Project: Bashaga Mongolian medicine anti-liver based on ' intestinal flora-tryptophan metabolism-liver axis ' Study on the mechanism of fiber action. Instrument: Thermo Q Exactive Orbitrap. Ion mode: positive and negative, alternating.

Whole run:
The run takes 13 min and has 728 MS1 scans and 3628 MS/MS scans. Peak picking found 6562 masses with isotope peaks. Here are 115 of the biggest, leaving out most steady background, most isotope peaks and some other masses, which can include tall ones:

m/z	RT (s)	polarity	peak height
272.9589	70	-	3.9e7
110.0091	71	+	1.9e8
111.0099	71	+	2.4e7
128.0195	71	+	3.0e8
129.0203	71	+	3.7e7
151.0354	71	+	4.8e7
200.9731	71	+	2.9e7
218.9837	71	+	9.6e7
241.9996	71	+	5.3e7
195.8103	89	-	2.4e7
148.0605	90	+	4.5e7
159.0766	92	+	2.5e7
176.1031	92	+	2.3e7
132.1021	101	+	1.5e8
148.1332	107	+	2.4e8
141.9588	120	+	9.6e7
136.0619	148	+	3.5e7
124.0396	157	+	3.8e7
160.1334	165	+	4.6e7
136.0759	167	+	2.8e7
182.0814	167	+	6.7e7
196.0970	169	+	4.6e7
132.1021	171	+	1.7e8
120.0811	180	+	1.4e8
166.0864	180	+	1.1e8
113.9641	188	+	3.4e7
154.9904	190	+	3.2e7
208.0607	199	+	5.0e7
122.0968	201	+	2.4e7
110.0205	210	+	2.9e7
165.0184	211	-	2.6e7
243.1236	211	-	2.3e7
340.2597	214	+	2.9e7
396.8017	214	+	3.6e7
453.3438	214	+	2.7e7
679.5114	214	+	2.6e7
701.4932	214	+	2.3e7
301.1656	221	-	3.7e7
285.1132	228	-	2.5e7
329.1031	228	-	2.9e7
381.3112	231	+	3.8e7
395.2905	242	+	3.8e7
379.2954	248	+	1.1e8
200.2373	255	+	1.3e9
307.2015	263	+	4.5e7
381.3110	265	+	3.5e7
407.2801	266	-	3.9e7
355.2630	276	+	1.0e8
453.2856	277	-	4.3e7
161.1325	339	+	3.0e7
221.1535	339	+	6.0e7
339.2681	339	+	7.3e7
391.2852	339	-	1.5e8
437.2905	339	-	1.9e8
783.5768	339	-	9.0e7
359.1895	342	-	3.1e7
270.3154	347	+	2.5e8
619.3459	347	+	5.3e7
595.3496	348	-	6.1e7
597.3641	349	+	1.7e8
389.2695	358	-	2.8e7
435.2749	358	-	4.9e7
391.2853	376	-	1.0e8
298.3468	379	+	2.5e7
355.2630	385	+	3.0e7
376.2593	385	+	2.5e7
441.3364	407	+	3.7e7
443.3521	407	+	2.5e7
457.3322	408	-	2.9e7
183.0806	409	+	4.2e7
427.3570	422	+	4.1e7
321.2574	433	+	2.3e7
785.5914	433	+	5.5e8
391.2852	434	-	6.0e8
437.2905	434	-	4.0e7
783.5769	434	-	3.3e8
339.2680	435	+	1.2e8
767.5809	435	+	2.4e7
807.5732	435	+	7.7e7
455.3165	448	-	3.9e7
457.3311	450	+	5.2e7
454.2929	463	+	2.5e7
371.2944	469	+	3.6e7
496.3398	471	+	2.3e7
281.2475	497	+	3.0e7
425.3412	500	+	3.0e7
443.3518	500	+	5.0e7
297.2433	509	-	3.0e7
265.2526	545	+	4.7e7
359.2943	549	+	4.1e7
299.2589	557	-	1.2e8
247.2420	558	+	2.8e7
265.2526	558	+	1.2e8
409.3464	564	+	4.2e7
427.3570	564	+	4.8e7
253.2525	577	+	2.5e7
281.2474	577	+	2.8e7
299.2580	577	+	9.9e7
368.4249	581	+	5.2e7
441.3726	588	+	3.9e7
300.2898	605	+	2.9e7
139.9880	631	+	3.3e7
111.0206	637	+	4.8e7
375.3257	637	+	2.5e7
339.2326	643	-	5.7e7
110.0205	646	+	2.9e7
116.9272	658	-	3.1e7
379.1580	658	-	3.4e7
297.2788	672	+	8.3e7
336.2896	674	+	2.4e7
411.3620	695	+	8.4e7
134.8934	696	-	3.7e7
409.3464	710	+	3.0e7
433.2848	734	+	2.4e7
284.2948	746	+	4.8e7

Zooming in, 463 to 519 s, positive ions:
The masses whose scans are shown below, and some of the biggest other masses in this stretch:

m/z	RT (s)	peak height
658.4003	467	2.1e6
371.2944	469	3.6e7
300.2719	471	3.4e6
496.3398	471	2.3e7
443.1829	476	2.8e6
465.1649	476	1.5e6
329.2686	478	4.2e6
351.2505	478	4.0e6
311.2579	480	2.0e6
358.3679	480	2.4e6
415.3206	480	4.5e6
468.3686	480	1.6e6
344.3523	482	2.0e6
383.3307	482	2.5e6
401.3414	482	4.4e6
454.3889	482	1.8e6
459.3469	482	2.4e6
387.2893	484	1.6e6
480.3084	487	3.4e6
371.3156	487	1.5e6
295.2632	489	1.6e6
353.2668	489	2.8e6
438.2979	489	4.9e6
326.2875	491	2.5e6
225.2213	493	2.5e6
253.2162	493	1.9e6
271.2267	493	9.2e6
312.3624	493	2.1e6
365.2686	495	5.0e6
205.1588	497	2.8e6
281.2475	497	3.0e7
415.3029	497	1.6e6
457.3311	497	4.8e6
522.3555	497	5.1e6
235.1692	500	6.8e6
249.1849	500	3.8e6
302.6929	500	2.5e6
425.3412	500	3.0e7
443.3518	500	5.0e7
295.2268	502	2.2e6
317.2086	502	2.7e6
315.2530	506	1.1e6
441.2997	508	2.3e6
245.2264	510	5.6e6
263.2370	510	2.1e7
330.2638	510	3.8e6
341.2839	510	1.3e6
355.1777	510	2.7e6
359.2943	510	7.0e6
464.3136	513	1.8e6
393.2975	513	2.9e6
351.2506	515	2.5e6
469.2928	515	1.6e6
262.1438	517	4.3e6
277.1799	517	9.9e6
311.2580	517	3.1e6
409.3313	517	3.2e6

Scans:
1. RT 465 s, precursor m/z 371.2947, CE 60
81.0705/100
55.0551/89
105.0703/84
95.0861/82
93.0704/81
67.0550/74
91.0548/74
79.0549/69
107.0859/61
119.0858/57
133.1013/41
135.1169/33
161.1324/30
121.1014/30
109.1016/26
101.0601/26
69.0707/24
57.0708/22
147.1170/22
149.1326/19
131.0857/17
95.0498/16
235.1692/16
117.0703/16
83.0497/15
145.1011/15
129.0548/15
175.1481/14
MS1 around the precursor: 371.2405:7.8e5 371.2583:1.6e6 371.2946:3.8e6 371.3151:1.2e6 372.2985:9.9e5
Ion formula C25H39O2+; adduct and structure open. Class: Steroids and steroid derivatives.
Fragment ions:
  175.1481 = C13H19+
  161.1324 = C12H17+
  149.1326 = C11H17+
  147.1170 = C11H15+
  145.1011 = C11H13+
  135.1169 = C10H15+
  133.1013 = C10H13+
  131.0857 = C10H11+
  121.1014 = C9H13+
  119.0858 = C9H11+
  117.0703 = C9H9+
  109.1016 = C8H13+
  107.0859 = C8H11+
  105.0703 = C8H9+
  101.0601 = C5H9O2+
  95.0861 = C7H11+
  95.0498 = C6H7O+
  93.0704 = C7H9+
  91.0548 = C7H7+
  83.0497 = C5H7O+
  81.0705 = C6H9+
  79.0549 = C6H7+
  69.0707 = C5H9+
  67.0550 = C5H7+
  57.0708 = C4H9+
  55.0551 = C4H7+
Chance of each structure for C25H42O4 [M+H-2H2O]+:
  Methyl Deoxycholate, COC(=O)CCC(C)C1CCC2C3CCC4CC(O)CCC4(C)C3CC(O)C12C: 0.08
  COC(=O)CCC(C)C1CCC2C3CCC4CC(O)CCC4(C)C3C(O)CC12C: 0.03
  not listed: 0.89

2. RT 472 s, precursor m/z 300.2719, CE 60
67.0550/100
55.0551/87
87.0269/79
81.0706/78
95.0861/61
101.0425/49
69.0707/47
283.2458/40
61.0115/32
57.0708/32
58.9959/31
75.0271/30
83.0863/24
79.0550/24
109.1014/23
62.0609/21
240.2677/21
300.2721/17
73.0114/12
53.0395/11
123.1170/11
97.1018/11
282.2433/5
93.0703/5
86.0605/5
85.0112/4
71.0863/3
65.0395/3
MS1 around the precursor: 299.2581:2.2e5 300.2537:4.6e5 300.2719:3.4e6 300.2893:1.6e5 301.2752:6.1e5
Ion formula C18H38NS+; adduct and structure open.
Fragment ions:
  300.2721 = C18H38NS+ precursor
  283.2458 = C18H35S+
  123.1170 = C9H15+
  109.1014 = C8H13+
  101.0425 = C5H9S+
  97.1018 = C7H13+
  95.0861 = C7H11+
  93.0703 = C7H9+
  87.0269 = C4H7S+
  83.0863 = C6H11+
  81.0706 = C6H9+
  79.0550 = C6H7+
  75.0271 = C3H7S+
  73.0114 = C3H5S+
  69.0707 = C5H9+
  67.0550 = C5H7+
  61.0115 = C2H5S+
  58.9959 = C2H3S+
  57.0708 = C4H9+
  55.0551 = C4H7+
  53.0395 = C4H5+

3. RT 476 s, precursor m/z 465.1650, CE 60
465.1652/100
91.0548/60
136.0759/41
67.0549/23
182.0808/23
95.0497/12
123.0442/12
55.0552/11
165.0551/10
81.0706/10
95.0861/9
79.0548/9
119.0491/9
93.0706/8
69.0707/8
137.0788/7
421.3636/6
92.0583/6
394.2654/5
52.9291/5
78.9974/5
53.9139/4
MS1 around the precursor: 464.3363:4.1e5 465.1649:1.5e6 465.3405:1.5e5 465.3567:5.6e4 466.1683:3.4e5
By mass alone: 136.0759 C8H10NO+, 123.0442 C7H7O2+, 95.0861 C7H11+, 95.0497 C6H7O+, 93.0706 C7H9+, 91.0548 C7H7+, 81.0706 C6H9+, 79.0548 C6H7+, 67.0549 C5H7+. Commonly read as 136.0759 (tyrosine immonium), 91.0548 (benzyl or tropylium), though other structures fit. No confident formula. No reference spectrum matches.

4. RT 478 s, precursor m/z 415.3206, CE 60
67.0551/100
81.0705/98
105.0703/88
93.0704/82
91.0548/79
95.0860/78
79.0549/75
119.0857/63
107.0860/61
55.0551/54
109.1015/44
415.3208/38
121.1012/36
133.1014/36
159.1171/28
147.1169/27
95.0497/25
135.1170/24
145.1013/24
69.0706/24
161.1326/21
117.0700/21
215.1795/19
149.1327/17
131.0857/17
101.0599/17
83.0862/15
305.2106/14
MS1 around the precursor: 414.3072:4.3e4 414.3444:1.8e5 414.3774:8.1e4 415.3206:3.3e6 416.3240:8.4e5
Ion formula C27H43O3+; adduct and structure open.
Fragment ions:
  415.3208 = C27H43O3+ precursor
  215.1795 = C16H23+
  161.1326 = C12H17+
  159.1171 = C12H15+
  149.1327 = C11H17+
  147.1169 = C11H15+
  145.1013 = C11H13+
  135.1170 = C10H15+
  133.1014 = C10H13+
  131.0857 = C10H11+
  121.1012 = C9H13+
  119.0857 = C9H11+
  117.0700 = C9H9+
  109.1015 = C8H13+
  107.0860 = C8H11+
  105.0703 = C8H9+
  101.0599 = C5H9O2+
  95.0860 = C7H11+
  95.0497 = C6H7O+
  93.0704 = C7H9+
  91.0548 = C7H7+
  83.0862 = C6H11+
  81.0705 = C6H9+
  79.0549 = C6H7+
  69.0706 = C5H9+
  67.0551 = C5H7+
  55.0551 = C4H7+

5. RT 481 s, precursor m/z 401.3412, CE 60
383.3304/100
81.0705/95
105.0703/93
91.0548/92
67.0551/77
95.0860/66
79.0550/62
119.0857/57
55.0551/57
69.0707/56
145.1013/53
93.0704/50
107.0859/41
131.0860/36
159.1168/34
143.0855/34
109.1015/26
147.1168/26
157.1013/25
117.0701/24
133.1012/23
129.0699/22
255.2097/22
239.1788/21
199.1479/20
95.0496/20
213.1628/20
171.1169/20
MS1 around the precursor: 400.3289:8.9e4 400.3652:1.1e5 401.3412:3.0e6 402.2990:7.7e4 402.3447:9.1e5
Ion formula C27H45O2+; adduct and structure open. Class: Steroids and steroid derivatives.
Fragment ions:
  171.1169 = C13H15+
  159.1168 = C12H15+
  157.1013 = C12H13+
  147.1168 = C11H15+
  145.1013 = C11H13+
  143.0855 = C11H11+
  133.1012 = C10H13+
  131.0860 = C10H11+
  129.0699 = C10H9+
  119.0857 = C9H11+
  117.0701 = C9H9+
  109.1015 = C8H13+
  107.0859 = C8H11+
  105.0703 = C8H9+
  95.0860 = C7H11+
  95.0496 = C6H7O+
  93.0704 = C7H9+
  91.0548 = C7H7+
  81.0705 = C6H9+
  79.0550 = C6H7+
  69.0707 = C5H9+
  67.0551 = C5H7+
  55.0551 = C4H7+
Chance of each structure for C27H44O2 [M+H]+:
  alfacalcidol, C=C1C(=CC=C2CCCC3(C)C2CCC3C(C)CCCC(C)C)CC(O)CC1O: 0.20
  Calcidiol, C=C1CCC(O)CC1=CC=C1CCCC2(C)C1CCC2C(C)CCCC(C)(C)O: 0.09
  C=C1C(=CC=C2CCCC3(C)C2CCC3C(C)CCCC(C)(C)O)CCCC1O: 0.06
  C=C1CC(O)C(O)CC1=CC=C1CCCC2(C)C1CCC2C(C)CCCC(C)C: 0.06
  not listed: 0.59

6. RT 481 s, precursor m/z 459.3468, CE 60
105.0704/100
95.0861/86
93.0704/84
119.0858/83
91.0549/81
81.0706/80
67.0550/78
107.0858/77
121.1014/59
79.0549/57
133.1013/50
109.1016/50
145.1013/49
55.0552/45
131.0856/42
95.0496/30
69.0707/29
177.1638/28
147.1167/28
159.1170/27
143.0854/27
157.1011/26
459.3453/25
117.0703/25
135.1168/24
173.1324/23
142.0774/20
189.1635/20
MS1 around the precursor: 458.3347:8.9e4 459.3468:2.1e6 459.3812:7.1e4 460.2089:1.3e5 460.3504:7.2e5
C29H47O4+; most likely C29H46O4 as [M+H]+. No structure assigned. Class: Prenol lipids.
Fragment ions:
  459.3453 = C29H47O4+ precursor
  177.1638 = C13H21+
  173.1324 = C13H17+
  159.1170 = C12H15+
  157.1011 = C12H13+
  147.1167 = C11H15+
  145.1013 = C11H13+
  143.0854 = C11H11+
  142.0774 = C11H10+•
  135.1168 = C10H15+
  133.1013 = C10H13+
  131.0856 = C10H11+
  121.1014 = C9H13+
  119.0858 = C9H11+
  117.0703 = C9H9+
  109.1016 = C8H13+
  107.0858 = C8H11+
  105.0704 = C8H9+
  95.0861 = C7H11+
  95.0496 = C6H7O+
  93.0704 = C7H9+
  91.0549 = C7H7+
  81.0706 = C6H9+
  79.0549 = C6H7+
  69.0707 = C5H9+
  67.0550 = C5H7+
  55.0552 = C4H7+

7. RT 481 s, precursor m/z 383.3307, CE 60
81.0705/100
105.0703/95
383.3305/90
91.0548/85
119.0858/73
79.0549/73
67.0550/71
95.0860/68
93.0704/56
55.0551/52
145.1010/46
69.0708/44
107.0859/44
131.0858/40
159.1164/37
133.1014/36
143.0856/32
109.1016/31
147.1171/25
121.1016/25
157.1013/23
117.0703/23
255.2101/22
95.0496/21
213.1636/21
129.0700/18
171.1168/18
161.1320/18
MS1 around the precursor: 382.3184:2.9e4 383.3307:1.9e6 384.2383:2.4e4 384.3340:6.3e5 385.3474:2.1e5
Ion formula C27H43O+; adduct and structure open.
Fragment ions:
  383.3305 = C27H43O+ precursor
  171.1168 = C13H15+
  157.1013 = C12H13+
  147.1171 = C11H15+
  145.1010 = C11H13+
  143.0856 = C11H11+
  133.1014 = C10H13+
  131.0858 = C10H11+
  129.0700 = C10H9+
  121.1016 = C9H13+
  119.0858 = C9H11+
  117.0703 = C9H9+
  109.1016 = C8H13+
  107.0859 = C8H11+
  105.0703 = C8H9+
  95.0860 = C7H11+
  95.0496 = C6H7O+
  93.0704 = C7H9+
  91.0548 = C7H7+
  81.0705 = C6H9+
  79.0549 = C6H7+
  69.0708 = C5H9+
  67.0550 = C5H7+
  55.0551 = C4H7+

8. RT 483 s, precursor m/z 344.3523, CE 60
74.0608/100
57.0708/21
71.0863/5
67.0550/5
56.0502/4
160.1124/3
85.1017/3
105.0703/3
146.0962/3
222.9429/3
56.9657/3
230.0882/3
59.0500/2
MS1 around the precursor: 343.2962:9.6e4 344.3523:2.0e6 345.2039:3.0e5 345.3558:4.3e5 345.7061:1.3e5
C21H46NO2+; most likely C21H45NO2 as [M+H]+. No structure assigned.
Fragment ions:
  74.0608 = C3H8NO+
  71.0863 = C5H11+
  67.0550 = C5H7+
  57.0708 = C4H9+
Chance of each structure for C21H45NO2 [M+H]+:
  1-amino-3-octadecoxypropan-2-ol, CCCCCCCCCCCCCCCCCCOCC(O)CN: 0.10
  2-amino-3-octadecoxypropan-1-ol, CCCCCCCCCCCCCCCCCCOCC(N)CO: 0.04
  not listed: 0.86

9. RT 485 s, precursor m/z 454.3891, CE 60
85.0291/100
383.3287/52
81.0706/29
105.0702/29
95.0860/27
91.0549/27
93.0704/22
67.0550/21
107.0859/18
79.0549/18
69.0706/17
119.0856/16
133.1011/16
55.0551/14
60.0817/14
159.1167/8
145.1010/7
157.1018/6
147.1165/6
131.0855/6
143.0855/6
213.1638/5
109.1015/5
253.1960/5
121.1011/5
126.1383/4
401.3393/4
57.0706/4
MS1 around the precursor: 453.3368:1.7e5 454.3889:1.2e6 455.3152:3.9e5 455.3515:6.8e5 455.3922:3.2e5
Best ion formula, uncertain: C27H52NO4+. This spectrum alone may not be enough to confirm it.
Fragment ions:
  213.1638 = C16H21+
  159.1167 = C12H15+
  157.1018 = C12H13+
  145.1010 = C11H13+
  143.0855 = C11H11+
  133.1011 = C10H13+
  131.0855 = C10H11+
  121.1011 = C9H13+
  119.0856 = C9H11+
  109.1015 = C8H13+
  107.0859 = C8H11+
  105.0702 = C8H9+
  95.0860 = C7H11+
  93.0704 = C7H9+
  91.0549 = C7H7+
  85.0291 = C4H5O2+
  81.0706 = C6H9+
  79.0549 = C6H7+
  69.0706 = C5H9+
  67.0550 = C5H7+
  55.0551 = C4H7+

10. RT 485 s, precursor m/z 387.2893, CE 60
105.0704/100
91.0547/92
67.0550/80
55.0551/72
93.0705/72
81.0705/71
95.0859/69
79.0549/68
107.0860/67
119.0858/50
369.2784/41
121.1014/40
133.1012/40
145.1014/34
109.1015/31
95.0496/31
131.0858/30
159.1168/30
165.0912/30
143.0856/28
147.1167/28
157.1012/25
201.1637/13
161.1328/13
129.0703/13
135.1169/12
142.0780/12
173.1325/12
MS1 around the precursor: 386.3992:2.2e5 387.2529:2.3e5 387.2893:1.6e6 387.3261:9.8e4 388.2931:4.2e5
A weak lead: MG 22:5, C25H40O4, [M+H-H2O]+.
Fragment ions:
  173.1325 = C13H17+
  165.0912 = C10H13O2+
  161.1328 = C12H17+
  159.1168 = C12H15+
  157.1012 = C12H13+
  147.1167 = C11H15+
  145.1014 = C11H13+
  143.0856 = C11H11+
  142.0780 = C11H10+•
  135.1169 = C10H15+
  133.1012 = C10H13+
  131.0858 = C10H11+
  129.0703 = C10H9+
  121.1014 = C9H13+
  119.0858 = C9H11+
  109.1015 = C8H13+
  107.0860 = C8H11+
  105.0704 = C8H9+
  95.0859 = C7H11+
  95.0496 = C6H7O+
  93.0705 = C7H9+
  91.0547 = C7H7+
  81.0705 = C6H9+
  79.0549 = C6H7+
  67.0550 = C5H7+
  55.0551 = C4H7+

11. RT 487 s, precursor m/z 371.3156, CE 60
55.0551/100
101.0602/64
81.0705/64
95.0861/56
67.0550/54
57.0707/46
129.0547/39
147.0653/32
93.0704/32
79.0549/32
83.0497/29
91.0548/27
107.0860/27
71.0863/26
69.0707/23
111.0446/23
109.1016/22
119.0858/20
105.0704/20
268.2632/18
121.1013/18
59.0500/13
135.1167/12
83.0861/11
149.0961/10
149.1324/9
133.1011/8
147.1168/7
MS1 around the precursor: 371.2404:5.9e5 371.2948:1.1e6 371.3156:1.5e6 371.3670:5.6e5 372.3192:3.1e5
C22H43O4+; most likely C22H42O4 as [M+H]+. No structure assigned.
Fragment ions:
  149.1324 = C11H17+
  149.0961 = C10H13O+
  147.1168 = C11H15+
  147.0653 = C6H11O4+
  135.1167 = C10H15+
  133.1011 = C10H13+
  129.0547 = C6H9O3+
  121.1013 = C9H13+
  119.0858 = C9H11+
  111.0446 = C6H7O2+
  109.1016 = C8H13+
  107.0860 = C8H11+
  105.0704 = C8H9+
  101.0602 = C5H9O2+
  95.0861 = C7H11+
  93.0704 = C7H9+
  91.0548 = C7H7+
  83.0861 = C6H11+
  83.0497 = C5H7O+
  81.0705 = C6H9+
  79.0549 = C6H7+
  71.0863 = C5H11+
  69.0707 = C5H9+
  67.0550 = C5H7+
  59.0500 = C3H7O+
  57.0707 = C4H9+
  55.0551 = C4H7+
Chance of each structure for C22H42O4 [M+H]+:
  Di(2-ethylhexyl) adipate, CCCCC(CC)COC(=O)CCCCC(=O)OCC(CC)CCCC: 0.18
  6-hexadecoxy-6-oxohexanoic acid, CCCCCCCCCCCCCCCCOC(=O)CCCCC(=O)O: 0.08
  6-hexadecan-7-yloxy-6-oxohexanoic acid, CCCCCCCCCC(CCCCCC)OC(=O)CCCCC(=O)O: 0.04
  not listed: 0.70

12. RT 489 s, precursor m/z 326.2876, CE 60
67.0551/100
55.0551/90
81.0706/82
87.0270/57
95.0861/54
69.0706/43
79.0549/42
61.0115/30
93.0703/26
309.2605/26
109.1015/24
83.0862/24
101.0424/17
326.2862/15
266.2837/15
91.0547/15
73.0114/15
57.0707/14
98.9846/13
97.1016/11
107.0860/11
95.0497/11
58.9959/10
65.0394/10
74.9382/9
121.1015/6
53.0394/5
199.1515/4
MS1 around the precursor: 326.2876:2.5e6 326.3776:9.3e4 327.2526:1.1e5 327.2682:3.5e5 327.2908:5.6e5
Ion formula C20H40NS+; adduct and structure open.
Fragment ions:
  326.2862 = C20H40NS+ precursor
  199.1515 = C12H23S+
  121.1015 = C9H13+
  109.1015 = C8H13+
  107.0860 = C8H11+
  101.0424 = C5H9S+
  97.1016 = C7H13+
  95.0861 = C7H11+
  93.0703 = C7H9+
  91.0547 = C7H7+
  87.0270 = C4H7S+
  83.0862 = C6H11+
  81.0706 = C6H9+
  79.0549 = C6H7+
  73.0114 = C3H5S+
  69.0706 = C5H9+
  67.0551 = C5H7+
  65.0394 = C5H5+
  61.0115 = C2H5S+
  58.9959 = C2H3S+
  57.0707 = C4H9+
  55.0551 = C4H7+
  53.0394 = C4H5+

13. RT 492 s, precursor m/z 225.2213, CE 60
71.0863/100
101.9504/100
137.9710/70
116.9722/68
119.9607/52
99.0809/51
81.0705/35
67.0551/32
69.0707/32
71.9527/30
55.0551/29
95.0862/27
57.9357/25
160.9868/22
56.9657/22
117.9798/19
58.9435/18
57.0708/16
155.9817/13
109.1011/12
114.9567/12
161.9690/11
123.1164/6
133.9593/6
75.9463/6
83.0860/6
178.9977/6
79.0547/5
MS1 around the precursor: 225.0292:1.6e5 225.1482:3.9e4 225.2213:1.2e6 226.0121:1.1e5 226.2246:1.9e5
C15H29O+; most likely C15H28O as [M+H]+. No structure assigned. Much of the strong signal is not assigned to this ion.

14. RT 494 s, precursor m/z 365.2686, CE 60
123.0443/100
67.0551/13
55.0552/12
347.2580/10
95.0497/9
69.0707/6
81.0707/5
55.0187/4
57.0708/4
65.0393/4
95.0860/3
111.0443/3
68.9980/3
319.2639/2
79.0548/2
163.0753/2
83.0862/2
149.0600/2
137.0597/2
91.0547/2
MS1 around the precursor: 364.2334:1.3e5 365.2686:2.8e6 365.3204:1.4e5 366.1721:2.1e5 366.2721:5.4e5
Ion formula C22H37O4+; adduct and structure open. Class: Fatty Acyls.
Fragment ions:
  123.0443 = C7H7O2+
  95.0497 = C6H7O+
  81.0707 = C6H9+
  69.0707 = C5H9+
  67.0551 = C5H7+
  55.0552 = C4H7+

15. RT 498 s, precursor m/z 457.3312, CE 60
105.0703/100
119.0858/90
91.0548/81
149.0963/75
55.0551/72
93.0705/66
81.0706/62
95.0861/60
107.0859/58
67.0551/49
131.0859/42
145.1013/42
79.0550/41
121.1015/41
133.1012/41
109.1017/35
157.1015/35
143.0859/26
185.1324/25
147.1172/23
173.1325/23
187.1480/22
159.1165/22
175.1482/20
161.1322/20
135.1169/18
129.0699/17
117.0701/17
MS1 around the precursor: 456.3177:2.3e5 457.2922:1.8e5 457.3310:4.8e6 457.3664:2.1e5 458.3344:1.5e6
C29H45O4+; most likely C29H44O4 as [M+H]+. No structure assigned.
Fragment ions:
  187.1480 = C14H19+
  185.1324 = C14H17+
  175.1482 = C13H19+
  173.1325 = C13H17+
  157.1015 = C12H13+
  149.0963 = C10H13O+
  147.1172 = C11H15+
  145.1013 = C11H13+
  143.0859 = C11H11+
  135.1169 = C10H15+
  133.1012 = C10H13+
  131.0859 = C10H11+
  129.0699 = C10H9+
  121.1015 = C9H13+
  119.0858 = C9H11+
  117.0701 = C9H9+
  109.1017 = C8H13+
  107.0859 = C8H11+
  105.0703 = C8H9+
  95.0861 = C7H11+
  93.0705 = C7H9+
  91.0548 = C7H7+
  81.0706 = C6H9+
  79.0550 = C6H7+
  67.0551 = C5H7+
  55.0551 = C4H7+
Chance of each structure for C29H44O4 [M+H]+:
  30-Norhederagenin, C=C1CCC2(C(=O)O)CCC3(C)C(=CCC4C5(C)CCC(O)C(C)(CO)C5CCC43C)C2C1: 0.09
  CC1=C2C3=CCC4C5(C)CC(O)C(O)C(C)C5CCC4(C)C3(C)CCC2(C(=O)O)CCC1C: 0.04
  not listed: 0.87

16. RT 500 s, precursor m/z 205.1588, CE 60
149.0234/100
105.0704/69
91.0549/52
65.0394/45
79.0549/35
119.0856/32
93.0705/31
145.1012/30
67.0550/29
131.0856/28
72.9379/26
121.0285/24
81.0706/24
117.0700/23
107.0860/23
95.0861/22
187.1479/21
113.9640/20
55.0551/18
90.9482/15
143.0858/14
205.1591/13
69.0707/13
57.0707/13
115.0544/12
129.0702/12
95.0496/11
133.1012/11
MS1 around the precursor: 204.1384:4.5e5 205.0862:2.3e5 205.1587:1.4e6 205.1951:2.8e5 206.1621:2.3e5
Ion formula C14H21O+; adduct and structure open.
Fragment ions:
  205.1591 = C14H21O+ precursor
  145.1012 = C11H13+
  143.0858 = C11H11+
  133.1012 = C10H13+
  131.0856 = C10H11+
  119.0856 = C9H11+
  117.0700 = C9H9+
  107.0860 = C8H11+
  105.0704 = C8H9+
  95.0861 = C7H11+
  95.0496 = C6H7O+
  93.0705 = C7H9+
  91.0549 = C7H7+
  81.0706 = C6H9+
  79.0549 = C6H7+
  69.0707 = C5H9+
  67.0550 = C5H7+
  65.0394 = C5H5+
  57.0707 = C4H9+
  55.0551 = C4H7+

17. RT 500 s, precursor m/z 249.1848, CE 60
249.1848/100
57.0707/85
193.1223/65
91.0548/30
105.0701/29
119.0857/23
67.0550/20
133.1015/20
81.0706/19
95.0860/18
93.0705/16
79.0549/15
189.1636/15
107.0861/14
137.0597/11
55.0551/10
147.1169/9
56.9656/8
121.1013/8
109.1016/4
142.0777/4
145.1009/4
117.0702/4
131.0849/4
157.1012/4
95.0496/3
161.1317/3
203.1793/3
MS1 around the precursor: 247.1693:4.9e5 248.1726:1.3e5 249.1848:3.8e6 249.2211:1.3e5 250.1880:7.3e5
C16H25O2+; most likely C16H24O2 as [M+H]+. No structure assigned.
Fragment ions:
  249.1848 = C16H25O2+ precursor
  193.1223 = C12H17O2+
  147.1169 = C11H15+
  145.1009 = C11H13+
  137.0597 = C8H9O2+
  133.1015 = C10H13+
  121.1013 = C9H13+
  119.0857 = C9H11+
  117.0702 = C9H9+
  109.1016 = C8H13+
  107.0861 = C8H11+
  105.0701 = C8H9+
  95.0860 = C7H11+
  93.0705 = C7H9+
  91.0548 = C7H7+
  81.0706 = C6H9+
  79.0549 = C6H7+
  67.0550 = C5H7+
  57.0707 = C4H9+
  55.0551 = C4H7+

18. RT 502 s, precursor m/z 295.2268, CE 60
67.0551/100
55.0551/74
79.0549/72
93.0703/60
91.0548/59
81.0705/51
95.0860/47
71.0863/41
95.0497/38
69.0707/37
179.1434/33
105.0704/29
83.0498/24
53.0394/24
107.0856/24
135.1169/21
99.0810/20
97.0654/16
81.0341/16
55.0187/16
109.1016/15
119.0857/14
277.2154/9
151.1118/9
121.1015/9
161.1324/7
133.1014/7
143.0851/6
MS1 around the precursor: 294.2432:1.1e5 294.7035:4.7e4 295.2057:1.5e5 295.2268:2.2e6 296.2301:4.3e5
C18H31O3+; most likely C18H30O3 as [M+H]+. No structure assigned.
Fragment ions:
  179.1434 = C12H19O+
  161.1324 = C12H17+
  151.1118 = C10H15O+
  135.1169 = C10H15+
  133.1014 = C10H13+
  121.1015 = C9H13+
  119.0857 = C9H11+
  109.1016 = C8H13+
  107.0856 = C8H11+
  105.0704 = C8H9+
  99.0810 = C6H11O+
  97.0654 = C6H9O+
  95.0860 = C7H11+
  95.0497 = C6H7O+
  93.0703 = C7H9+
  91.0548 = C7H7+
  83.0498 = C5H7O+
  81.0705 = C6H9+
  81.0341 = C5H5O+
  79.0549 = C6H7+
  71.0863 = C5H11+
  69.0707 = C5H9+
  67.0551 = C5H7+
  55.0551 = C4H7+
  55.0187 = C3H3O+
  53.0394 = C4H5+

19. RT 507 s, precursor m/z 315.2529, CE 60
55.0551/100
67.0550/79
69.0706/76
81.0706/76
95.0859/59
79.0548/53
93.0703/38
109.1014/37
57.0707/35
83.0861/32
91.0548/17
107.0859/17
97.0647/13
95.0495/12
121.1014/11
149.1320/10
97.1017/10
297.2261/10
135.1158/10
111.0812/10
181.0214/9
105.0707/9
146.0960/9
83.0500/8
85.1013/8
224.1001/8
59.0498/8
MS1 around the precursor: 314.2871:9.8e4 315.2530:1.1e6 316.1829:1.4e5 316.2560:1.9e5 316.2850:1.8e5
C18H35O4+; most likely C18H34O4 as [M+H]+. No structure assigned.
Fragment ions:
  121.1014 = C9H13+
  111.0812 = C7H11O+
  109.1014 = C8H13+
  107.0859 = C8H11+
  105.0707 = C8H9+
  97.1017 = C7H13+
  97.0647 = C6H9O+
  95.0859 = C7H11+
  95.0495 = C6H7O+
  93.0703 = C7H9+
  91.0548 = C7H7+
  85.1013 = C6H13+
  83.0861 = C6H11+
  83.0500 = C5H7O+
  81.0706 = C6H9+
  79.0548 = C6H7+
  69.0706 = C5H9+
  67.0550 = C5H7+
  59.0498 = C3H7O+
  57.0707 = C4H9+
  55.0551 = C4H7+

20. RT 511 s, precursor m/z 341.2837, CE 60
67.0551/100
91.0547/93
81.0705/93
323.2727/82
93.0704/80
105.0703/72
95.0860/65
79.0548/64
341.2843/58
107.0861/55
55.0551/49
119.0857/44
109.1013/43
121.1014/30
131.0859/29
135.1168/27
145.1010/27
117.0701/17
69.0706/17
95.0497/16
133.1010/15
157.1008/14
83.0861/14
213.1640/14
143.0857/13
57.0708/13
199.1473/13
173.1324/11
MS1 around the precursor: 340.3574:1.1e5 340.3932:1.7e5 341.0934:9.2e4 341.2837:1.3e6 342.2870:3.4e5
Ion formula C24H37O+; adduct and structure open.
Fragment ions:
  341.2843 = C24H37O+ precursor
  213.1640 = C16H21+
  173.1324 = C13H17+
  145.1010 = C11H13+
  143.0857 = C11H11+
  135.1168 = C10H15+
  133.1010 = C10H13+
  131.0859 = C10H11+
  121.1014 = C9H13+
  119.0857 = C9H11+
  117.0701 = C9H9+
  109.1013 = C8H13+
  107.0861 = C8H11+
  105.0703 = C8H9+
  95.0860 = C7H11+
  95.0497 = C6H7O+
  93.0704 = C7H9+
  91.0547 = C7H7+
  83.0861 = C6H11+
  81.0705 = C6H9+
  79.0548 = C6H7+
  69.0706 = C5H9+
  67.0551 = C5H7+
  57.0708 = C4H9+
  55.0551 = C4H7+

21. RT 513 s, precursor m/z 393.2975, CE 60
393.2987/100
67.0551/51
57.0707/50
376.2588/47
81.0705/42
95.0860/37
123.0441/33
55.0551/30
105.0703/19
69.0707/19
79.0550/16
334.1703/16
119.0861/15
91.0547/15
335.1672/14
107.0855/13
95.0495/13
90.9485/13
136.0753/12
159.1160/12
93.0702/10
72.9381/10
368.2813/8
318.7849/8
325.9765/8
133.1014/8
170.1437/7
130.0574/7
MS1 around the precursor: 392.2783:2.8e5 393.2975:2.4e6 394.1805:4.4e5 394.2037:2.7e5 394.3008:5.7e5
C22H42NaO4+; most likely C22H42O4 as [M+Na]+. No structure assigned.
Fragment ions:
  393.2987 = C22H42NaO4+ precursor
  133.1014 = C10H13+
  123.0441 = C7H7O2+
  119.0861 = C9H11+
  107.0855 = C8H11+
  105.0703 = C8H9+
  95.0860 = C7H11+
  95.0495 = C6H7O+
  93.0702 = C7H9+
  91.0547 = C7H7+
  81.0705 = C6H9+
  79.0550 = C6H7+
  69.0707 = C5H9+
  67.0551 = C5H7+
  57.0707 = C4H9+
  55.0551 = C4H7+
Chance of each structure for C22H42O4 [M+Na]+:
  Docosanedioate, O=C(O)CCCCCCCCCCCCCCCCCCCCC(=O)O: 0.17
  not listed: 0.83

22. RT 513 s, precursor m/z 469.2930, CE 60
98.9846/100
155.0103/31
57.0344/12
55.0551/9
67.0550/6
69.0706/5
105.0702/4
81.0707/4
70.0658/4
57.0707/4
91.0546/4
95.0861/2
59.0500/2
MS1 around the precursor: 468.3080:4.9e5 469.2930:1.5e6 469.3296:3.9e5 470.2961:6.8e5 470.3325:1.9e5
[M+H]+ of LPG O-16:1, C22H45O8P.
Fragment ions:
  155.0103 = C3H8O5P+
  105.0702 = C8H9+
  98.9846 = H4O4P+
  69.0706 = C5H9+
  67.0550 = C5H7+
  57.0344 = C3H5O+
  55.0551 = C4H7+

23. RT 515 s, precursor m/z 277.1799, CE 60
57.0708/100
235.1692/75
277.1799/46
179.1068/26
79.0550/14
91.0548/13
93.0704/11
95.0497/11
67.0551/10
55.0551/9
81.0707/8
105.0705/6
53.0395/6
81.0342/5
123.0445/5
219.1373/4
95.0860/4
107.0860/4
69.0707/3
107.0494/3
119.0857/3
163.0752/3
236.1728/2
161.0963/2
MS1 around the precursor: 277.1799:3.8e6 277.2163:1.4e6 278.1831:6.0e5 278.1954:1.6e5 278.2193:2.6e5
Ion formula C17H25O3+; adduct and structure open.
Fragment ions:
  277.1799 = C17H25O3+ precursor
  179.1068 = C11H15O2+
  123.0445 = C7H7O2+
  105.0705 = C8H9+
  95.0497 = C6H7O+
  93.0704 = C7H9+
  91.0548 = C7H7+
  81.0707 = C6H9+
  81.0342 = C5H5O+
  79.0550 = C6H7+
  67.0551 = C5H7+
  57.0708 = C4H9+
  55.0551 = C4H7+
  53.0395 = C4H5+

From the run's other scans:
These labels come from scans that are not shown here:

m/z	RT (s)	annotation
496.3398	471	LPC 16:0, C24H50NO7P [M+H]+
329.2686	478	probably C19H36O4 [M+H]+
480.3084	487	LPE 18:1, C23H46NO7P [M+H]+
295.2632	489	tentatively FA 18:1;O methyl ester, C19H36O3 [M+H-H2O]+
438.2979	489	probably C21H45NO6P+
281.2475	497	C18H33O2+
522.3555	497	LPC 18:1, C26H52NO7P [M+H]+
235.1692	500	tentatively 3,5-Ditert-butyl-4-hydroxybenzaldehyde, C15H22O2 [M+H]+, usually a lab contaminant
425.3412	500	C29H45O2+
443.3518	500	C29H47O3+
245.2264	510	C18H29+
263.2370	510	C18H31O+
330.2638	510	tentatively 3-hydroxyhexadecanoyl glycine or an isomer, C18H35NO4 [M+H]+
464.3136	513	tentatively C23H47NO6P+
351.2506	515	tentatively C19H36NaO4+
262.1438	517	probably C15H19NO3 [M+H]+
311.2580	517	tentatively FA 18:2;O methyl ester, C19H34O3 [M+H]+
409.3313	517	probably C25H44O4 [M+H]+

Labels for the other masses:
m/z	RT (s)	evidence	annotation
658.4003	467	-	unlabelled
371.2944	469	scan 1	C25H39O2+
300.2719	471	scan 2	C18H38NS+
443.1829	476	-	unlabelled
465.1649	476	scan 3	unlabelled
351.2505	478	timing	probably [M+Na]+ of the molecule that gives 329.2686 (C19H36O4)
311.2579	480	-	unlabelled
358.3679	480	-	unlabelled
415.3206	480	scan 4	C27H43O3+
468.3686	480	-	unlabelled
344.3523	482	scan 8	probably C21H45NO2 [M+H]+
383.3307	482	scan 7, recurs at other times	C27H43O+ (perhaps background, or a peak's tail)
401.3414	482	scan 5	C27H45O2+
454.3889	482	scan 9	tentatively C27H52NO4+
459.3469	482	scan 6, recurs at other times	probably C29H46O4 [M+H]+ (perhaps background, or a peak's tail)
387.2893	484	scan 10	tentatively MG 22:5, C25H40O4 [M+H-H2O]+
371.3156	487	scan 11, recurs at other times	probably C22H42O4 [M+H]+ (perhaps background, or a peak's tail)
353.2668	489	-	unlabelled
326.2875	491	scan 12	C20H40NS+
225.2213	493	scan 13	probably C15H28O [M+H]+ (the spectrum may be mixed)
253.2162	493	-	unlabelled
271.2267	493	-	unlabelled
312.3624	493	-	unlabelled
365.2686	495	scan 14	C22H37O4+
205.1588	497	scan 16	C14H21O+
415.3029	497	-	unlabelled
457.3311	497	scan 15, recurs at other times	probably C29H44O4 [M+H]+ (perhaps background, or a peak's tail)
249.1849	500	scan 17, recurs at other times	probably C16H24O2 [M+H]+ (perhaps background, or a peak's tail)
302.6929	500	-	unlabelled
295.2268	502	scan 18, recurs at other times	probably C18H30O3 [M+H]+ (perhaps background, or a peak's tail)
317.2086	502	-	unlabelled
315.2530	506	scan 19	probably C18H34O4 [M+H]+
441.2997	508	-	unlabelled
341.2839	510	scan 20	C24H37O+
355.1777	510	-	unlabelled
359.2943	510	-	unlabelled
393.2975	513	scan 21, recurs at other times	probably C22H42O4 [M+Na]+ (perhaps background, or a peak's tail)
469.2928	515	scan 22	LPG O-16:1, C22H45O8P [M+H]+
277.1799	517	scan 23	C17H25O3+

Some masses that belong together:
- At 478 s, 2 masses probably come from one molecule, C19H36O4: 329.2686 [M+H]+ and 351.2505 [M+Na]+.